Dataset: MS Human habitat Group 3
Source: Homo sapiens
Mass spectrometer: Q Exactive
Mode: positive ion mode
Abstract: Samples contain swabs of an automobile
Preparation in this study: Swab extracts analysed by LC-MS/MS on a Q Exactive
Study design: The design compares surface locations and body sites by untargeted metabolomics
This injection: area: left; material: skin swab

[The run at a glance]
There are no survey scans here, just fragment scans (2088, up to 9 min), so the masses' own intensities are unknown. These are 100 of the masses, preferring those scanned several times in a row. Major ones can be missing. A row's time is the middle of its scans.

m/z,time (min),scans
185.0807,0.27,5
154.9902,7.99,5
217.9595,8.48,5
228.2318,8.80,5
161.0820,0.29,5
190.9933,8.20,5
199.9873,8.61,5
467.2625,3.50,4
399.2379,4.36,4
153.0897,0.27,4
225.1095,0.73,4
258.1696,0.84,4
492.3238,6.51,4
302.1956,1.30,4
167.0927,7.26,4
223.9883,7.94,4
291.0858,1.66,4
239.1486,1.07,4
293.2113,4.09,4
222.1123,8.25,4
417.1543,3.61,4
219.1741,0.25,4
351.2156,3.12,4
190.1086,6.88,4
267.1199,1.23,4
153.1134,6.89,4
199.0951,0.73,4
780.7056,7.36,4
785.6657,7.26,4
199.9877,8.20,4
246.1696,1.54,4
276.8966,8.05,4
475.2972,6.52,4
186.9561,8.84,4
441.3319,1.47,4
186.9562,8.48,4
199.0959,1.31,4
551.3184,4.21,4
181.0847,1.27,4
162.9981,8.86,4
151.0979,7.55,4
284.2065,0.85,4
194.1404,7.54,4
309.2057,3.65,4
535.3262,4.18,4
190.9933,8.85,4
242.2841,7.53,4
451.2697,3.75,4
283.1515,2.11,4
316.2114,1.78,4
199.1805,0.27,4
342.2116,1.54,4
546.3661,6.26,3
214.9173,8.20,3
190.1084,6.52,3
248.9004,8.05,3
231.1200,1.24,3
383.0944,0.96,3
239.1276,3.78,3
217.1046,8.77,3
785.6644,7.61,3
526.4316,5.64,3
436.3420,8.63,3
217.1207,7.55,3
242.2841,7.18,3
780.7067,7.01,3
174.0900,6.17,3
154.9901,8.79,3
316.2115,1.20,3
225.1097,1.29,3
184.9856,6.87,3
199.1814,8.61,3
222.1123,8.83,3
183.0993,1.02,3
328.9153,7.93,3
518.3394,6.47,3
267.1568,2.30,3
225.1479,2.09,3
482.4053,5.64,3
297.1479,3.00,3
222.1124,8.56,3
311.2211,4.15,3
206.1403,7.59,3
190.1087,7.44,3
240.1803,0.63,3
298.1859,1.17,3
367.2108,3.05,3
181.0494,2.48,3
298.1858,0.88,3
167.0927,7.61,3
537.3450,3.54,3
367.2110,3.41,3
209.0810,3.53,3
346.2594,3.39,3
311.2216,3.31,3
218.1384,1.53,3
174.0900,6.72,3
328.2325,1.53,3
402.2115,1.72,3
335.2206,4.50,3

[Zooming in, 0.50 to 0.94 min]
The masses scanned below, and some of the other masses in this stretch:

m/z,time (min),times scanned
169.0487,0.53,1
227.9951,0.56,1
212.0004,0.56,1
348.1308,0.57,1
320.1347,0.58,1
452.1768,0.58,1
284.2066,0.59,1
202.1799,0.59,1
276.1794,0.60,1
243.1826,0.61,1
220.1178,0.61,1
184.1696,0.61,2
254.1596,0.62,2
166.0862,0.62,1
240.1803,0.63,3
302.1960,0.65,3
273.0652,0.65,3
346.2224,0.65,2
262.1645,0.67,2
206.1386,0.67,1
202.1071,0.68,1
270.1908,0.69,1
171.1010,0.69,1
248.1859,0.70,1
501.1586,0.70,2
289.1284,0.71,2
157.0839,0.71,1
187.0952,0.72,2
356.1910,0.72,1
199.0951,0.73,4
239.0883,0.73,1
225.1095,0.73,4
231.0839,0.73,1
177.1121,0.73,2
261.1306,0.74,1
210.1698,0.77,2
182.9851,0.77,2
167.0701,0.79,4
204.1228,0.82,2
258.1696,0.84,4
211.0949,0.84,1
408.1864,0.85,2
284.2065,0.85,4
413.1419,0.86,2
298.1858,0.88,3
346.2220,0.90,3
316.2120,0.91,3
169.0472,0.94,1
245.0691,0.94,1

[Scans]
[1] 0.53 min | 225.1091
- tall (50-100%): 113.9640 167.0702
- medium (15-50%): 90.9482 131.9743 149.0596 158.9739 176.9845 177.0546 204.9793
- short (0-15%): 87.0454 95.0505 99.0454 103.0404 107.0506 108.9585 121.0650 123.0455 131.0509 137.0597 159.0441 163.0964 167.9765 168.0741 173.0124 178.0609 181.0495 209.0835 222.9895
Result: Best ion formula, uncertain: C10H18NaO4+. This scan alone may not settle the call. Much of the strong signal is not assigned to this ion.

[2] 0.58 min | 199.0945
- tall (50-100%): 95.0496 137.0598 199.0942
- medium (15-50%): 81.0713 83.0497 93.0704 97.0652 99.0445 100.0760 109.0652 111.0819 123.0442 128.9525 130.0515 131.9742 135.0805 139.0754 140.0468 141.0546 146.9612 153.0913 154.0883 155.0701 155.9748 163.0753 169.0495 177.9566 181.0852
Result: Losses from the precursor: H2O to 181.0852. By mass alone: 155.0701 C8H11O3+, 141.0546 C7H9O3+, 135.0805 C9H11O+, 123.0442 C7H7O2+.

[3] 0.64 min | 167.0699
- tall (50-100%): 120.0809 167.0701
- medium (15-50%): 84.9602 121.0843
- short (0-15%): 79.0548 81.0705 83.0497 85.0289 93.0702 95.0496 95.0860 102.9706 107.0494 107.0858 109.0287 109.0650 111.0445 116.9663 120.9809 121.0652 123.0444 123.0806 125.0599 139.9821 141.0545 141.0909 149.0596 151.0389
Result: By mass alone: 141.0545 C7H9O3+, 125.0599 C7H9O2+, 123.0806 C8H11O+, 123.0444 C7H7O2+, 121.0652 C8H9O+, 111.0445 C6H7O2+, 109.0650 C7H9O+, 109.0287 C6H5O2+, 107.0858 C8H11+, 107.0494 C7H7O+, 95.0860 C7H11+, 95.0496 C6H7O+, 93.0702 C7H9+, 85.0289 C4H5O2+, 83.0497 C5H7O+, 81.0705 C6H9+, 79.0548 C6H7+.

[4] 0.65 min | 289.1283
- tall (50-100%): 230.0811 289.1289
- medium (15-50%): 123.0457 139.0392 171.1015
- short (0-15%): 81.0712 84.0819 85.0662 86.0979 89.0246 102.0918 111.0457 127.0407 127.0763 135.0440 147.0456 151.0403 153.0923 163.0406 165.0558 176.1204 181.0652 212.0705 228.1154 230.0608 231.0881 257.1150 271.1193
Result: Ion C14H17N4O3+, likely [M+H]+ of C14H16N4O3; structure open.
Peak assignments: 102.0918 = C5H12NO+; 135.0440 = C8H7O2+; 139.0392 = C7H7O3+; 176.1204 = C12H16O+•; 212.0705 = C13H10NO2+; 230.0811 = C13H12NO3+; 231.0881 = C11H11N4O2+; 271.1193 = C14H15N4O2+; 289.1289 = precursor

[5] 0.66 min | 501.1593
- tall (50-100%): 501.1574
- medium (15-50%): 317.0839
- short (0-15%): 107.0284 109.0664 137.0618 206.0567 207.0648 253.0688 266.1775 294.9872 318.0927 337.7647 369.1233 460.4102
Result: Best ion formula, uncertain: C20H30NaO13+. This scan alone may not settle the call.
Peak assignments: 206.0567 = C11H10O4+•; 207.0648 = C11H11O4+; 253.0688 = C10H14NaO6+; 317.0839 = C11H18NaO9+; 501.1574 = precursor

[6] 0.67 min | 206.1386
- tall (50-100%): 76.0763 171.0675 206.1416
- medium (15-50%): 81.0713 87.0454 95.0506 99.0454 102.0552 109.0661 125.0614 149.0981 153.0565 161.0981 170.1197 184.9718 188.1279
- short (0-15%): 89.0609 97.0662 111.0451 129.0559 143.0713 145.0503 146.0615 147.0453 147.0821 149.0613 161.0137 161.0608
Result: Losses from the precursor: H2O to 188.1279. By mass alone: 102.0552 C4H8NO2+, 76.0763 C3H10NO+.

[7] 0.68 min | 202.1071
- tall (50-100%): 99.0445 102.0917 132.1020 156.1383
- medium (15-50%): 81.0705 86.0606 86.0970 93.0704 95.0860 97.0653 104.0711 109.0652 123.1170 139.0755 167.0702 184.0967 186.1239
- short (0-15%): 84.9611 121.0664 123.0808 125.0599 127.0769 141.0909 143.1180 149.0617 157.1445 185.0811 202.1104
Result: Composition C9H16NO4+; not identified further.
Peak assignments: 81.0705 = C6H9+; 86.0606 = C4H8NO+; 86.0970 = C5H12N+; 93.0704 = C7H9+; 95.0860 = C7H11+; 97.0653 = C6H9O+; 99.0445 = C5H7O2+; 102.0917 = C5H12NO+; 104.0711 = C4H10NO2+; 109.0652 = C7H9O+; 123.0808 = C8H11O+; 125.0599 = C7H9O2+; 132.1020 = C6H14NO2+; 139.0755 = C8H11O2+; 141.0909 = C8H13O2+; 167.0702 = C9H11O3+; 184.0967 = C9H14NO3+; 185.0811 = C9H13O4+

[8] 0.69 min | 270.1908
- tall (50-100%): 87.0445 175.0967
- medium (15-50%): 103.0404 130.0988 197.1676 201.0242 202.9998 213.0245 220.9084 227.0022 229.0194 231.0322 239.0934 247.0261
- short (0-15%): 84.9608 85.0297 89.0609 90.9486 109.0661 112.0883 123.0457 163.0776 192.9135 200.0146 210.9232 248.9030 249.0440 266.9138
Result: Best ion formula, uncertain: C11H28NO6+. This scan alone may not settle the call. Much of the strong signal is not assigned to this ion.

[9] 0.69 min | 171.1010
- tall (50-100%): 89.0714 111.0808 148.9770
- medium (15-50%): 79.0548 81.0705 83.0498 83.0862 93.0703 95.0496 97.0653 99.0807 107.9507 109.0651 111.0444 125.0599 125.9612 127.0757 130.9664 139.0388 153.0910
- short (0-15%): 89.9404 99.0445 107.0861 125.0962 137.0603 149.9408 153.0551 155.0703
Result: Ion C9H15O3+, likely [M+H]+ of C9H14O3; structure open.
Peak assignments: 79.0548 = C6H7+; 81.0705 = C6H9+; 83.0498 = C5H7O+; 83.0862 = C6H11+; 93.0703 = C7H9+; 95.0496 = C6H7O+; 97.0653 = C6H9O+; 99.0445 = C5H7O2+; 99.0807 = C6H11O+; 107.0861 = C8H11+; 109.0651 = C7H9O+; 111.0444 = C6H7O2+; 111.0808 = C7H11O+; 125.0599 = C7H9O2+; 127.0757 = C7H11O2+; 137.0603 = C8H9O2+; 153.0910 = C9H13O2+; 155.0703 = C8H11O3+

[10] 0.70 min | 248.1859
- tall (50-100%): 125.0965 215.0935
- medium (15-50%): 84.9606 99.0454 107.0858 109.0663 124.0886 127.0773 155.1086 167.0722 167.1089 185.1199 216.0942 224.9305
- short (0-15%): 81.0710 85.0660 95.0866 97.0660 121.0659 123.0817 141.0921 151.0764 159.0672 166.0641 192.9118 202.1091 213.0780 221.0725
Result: Best ion formula, uncertain: C12H26NO4+. This scan alone may not settle the call. Much of the strong signal is not assigned to this ion.

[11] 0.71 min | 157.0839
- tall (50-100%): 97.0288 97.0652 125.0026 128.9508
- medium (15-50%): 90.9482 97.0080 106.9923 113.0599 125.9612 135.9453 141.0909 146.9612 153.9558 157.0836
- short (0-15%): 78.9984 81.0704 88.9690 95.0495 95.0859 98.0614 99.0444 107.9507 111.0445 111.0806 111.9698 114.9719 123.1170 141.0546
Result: Best ion formula, uncertain: C6H14NaO3+. The call may need more than this one scan. Much of the strong signal is not assigned to this ion.

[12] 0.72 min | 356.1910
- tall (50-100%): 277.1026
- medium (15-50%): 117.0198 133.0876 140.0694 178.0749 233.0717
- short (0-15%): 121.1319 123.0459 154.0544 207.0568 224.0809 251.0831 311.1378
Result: Best ion formula, uncertain: C14H30NO9+. This scan alone may not settle the call. Much of the strong signal is not assigned to this ion.

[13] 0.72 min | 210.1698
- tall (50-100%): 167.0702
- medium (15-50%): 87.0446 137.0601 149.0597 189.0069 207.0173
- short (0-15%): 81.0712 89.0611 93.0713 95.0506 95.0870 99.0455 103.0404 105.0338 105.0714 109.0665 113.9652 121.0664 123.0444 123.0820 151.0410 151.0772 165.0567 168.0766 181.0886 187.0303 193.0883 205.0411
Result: Unknown.

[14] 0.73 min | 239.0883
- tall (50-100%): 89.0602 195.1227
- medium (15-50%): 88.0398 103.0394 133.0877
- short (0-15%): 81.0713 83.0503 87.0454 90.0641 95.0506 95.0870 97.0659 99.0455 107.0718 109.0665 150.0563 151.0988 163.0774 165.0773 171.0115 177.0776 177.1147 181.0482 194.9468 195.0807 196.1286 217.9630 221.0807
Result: By mass alone: 103.0394 C4H7O3+, 89.0602 C4H9O2+, 88.0398 C3H6NO2+. Often a marker: 89.0602 (polyethylene glycol unit); isomers are possible.

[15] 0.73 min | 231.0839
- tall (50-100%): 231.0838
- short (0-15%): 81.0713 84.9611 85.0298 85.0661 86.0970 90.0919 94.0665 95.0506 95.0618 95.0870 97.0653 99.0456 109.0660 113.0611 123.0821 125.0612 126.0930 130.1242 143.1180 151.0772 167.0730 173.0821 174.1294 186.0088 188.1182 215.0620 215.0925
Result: Unassigned.

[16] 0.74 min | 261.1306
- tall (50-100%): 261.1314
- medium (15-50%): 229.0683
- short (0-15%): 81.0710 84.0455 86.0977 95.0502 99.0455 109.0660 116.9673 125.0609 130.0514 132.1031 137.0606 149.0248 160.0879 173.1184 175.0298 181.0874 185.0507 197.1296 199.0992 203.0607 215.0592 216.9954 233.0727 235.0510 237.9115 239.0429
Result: Composition C10H22NaO6+; not identified further. Another ion of the same compound would help confirm this.

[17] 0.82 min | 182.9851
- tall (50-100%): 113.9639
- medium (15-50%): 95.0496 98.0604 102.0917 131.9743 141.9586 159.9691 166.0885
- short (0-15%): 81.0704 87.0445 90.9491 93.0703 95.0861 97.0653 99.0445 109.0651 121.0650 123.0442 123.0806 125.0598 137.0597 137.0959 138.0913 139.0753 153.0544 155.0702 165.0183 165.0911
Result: Reads as iron adduct ion (FeC5H7N2O2+).

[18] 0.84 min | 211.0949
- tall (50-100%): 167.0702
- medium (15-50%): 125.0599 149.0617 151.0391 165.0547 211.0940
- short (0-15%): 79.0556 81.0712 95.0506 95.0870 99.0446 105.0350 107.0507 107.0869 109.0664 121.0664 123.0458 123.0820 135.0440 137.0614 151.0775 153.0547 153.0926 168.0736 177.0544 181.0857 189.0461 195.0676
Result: Best ion formula, uncertain: C9H16NaO4+. This scan alone may not settle the call.

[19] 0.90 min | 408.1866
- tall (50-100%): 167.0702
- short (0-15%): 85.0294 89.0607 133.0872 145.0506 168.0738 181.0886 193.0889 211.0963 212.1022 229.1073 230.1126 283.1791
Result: [M+NH4]+ of C17H26O10; a weak lead is COc1cc(CC(O)CO)cc(OC)c1OC1OC(CO)C(O)C(O)C1O or something close to it.
Peak assignments: 167.0702 = C9H11O3+; 211.0963 = C11H15O4+; 229.1073 = C11H17O5+

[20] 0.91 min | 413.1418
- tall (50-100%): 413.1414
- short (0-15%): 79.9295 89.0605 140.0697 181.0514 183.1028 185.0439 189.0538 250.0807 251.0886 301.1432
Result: Comes out with scan 19, and the two masses fit one molecule, C17H26O10, as [M+NH4]+ there and [M+Na]+ here. [M+Na]+ of C17H26O10; a weak lead is COc1cc(CC(O)CO)cc(OC)c1OC1OC(CO)C(O)C(O)C1O or something close to it.
Peak assignments: 89.0605 = C4H9O2+; 183.1028 = C10H15O3+; 185.0439 = C8H9O5+; 250.0807 = C11H15NaO5+•; 251.0886 = C11H16NaO5+; 413.1414 = precursor

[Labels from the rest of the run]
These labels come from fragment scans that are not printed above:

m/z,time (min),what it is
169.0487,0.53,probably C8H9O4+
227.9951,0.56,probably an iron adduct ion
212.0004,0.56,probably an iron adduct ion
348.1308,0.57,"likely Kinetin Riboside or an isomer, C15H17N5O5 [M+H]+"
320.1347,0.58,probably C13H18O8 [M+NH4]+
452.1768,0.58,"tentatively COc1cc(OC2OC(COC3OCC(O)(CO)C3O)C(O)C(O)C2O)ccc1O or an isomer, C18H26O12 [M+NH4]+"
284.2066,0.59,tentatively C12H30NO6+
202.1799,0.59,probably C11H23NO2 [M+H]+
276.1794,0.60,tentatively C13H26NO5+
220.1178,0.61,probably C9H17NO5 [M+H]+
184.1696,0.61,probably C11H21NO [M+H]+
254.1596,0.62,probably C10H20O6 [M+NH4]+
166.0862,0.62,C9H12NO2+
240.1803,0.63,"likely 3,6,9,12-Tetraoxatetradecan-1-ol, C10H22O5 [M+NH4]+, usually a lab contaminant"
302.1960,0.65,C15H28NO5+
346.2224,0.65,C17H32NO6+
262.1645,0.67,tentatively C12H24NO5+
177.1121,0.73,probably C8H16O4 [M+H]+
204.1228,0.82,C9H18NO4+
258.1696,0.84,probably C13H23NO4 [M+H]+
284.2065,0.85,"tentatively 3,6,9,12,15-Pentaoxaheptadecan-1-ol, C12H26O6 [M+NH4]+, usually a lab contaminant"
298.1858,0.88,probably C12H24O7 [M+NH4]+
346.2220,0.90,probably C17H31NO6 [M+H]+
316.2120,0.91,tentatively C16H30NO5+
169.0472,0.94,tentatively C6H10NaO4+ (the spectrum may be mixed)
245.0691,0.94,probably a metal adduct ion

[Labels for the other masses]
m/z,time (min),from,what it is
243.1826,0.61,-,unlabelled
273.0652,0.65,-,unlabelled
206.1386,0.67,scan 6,unlabelled
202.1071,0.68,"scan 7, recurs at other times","C9H16NO4+ (perhaps background, or a peak's tail)"
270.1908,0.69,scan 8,tentatively C11H28NO6+ (the spectrum may be mixed)
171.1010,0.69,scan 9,probably C9H14O3 [M+H]+
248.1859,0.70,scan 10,tentatively C12H26NO4+ (the spectrum may be mixed)
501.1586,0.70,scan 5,tentatively C20H30NaO13+
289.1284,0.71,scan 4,probably C14H16N4O3 [M+H]+
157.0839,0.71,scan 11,tentatively C6H14NaO3+ (the spectrum may be mixed)
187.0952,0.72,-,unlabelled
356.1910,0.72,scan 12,tentatively C14H30NO9+ (the spectrum may be mixed)
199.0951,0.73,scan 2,unlabelled
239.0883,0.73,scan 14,unlabelled
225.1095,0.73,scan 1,tentatively C10H18NaO4+ (the spectrum may be mixed)
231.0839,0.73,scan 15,unlabelled
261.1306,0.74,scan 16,probably C10H22NaO6+
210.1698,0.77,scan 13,unlabelled
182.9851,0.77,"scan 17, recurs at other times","probably an iron adduct ion (perhaps background, or a peak's tail)"
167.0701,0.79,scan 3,unlabelled
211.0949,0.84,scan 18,tentatively C9H16NaO4+
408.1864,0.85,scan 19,"tentatively COc1cc(CC(O)CO)cc(OC)c1OC1OC(CO)C(O)C(O)C1O or an isomer, C17H26O10 [M+NH4]+"
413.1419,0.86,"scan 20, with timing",probably [M+Na]+ of the molecule that gives 408.1864 (tentatively COc1cc(CC(O)CO)cc(OC)c1OC1OC(CO)C(O)C(O)C1O or an isomer)

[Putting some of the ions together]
- At 0.85 min, 2 masses probably come from one molecule, tentatively COc1cc(CC(O)CO)cc(OC)c1OC1OC(CO)C(O)C(O)C1O or an isomer (C17H26O10): 408.1864 [M+NH4]+ and 413.1419 [M+Na]+.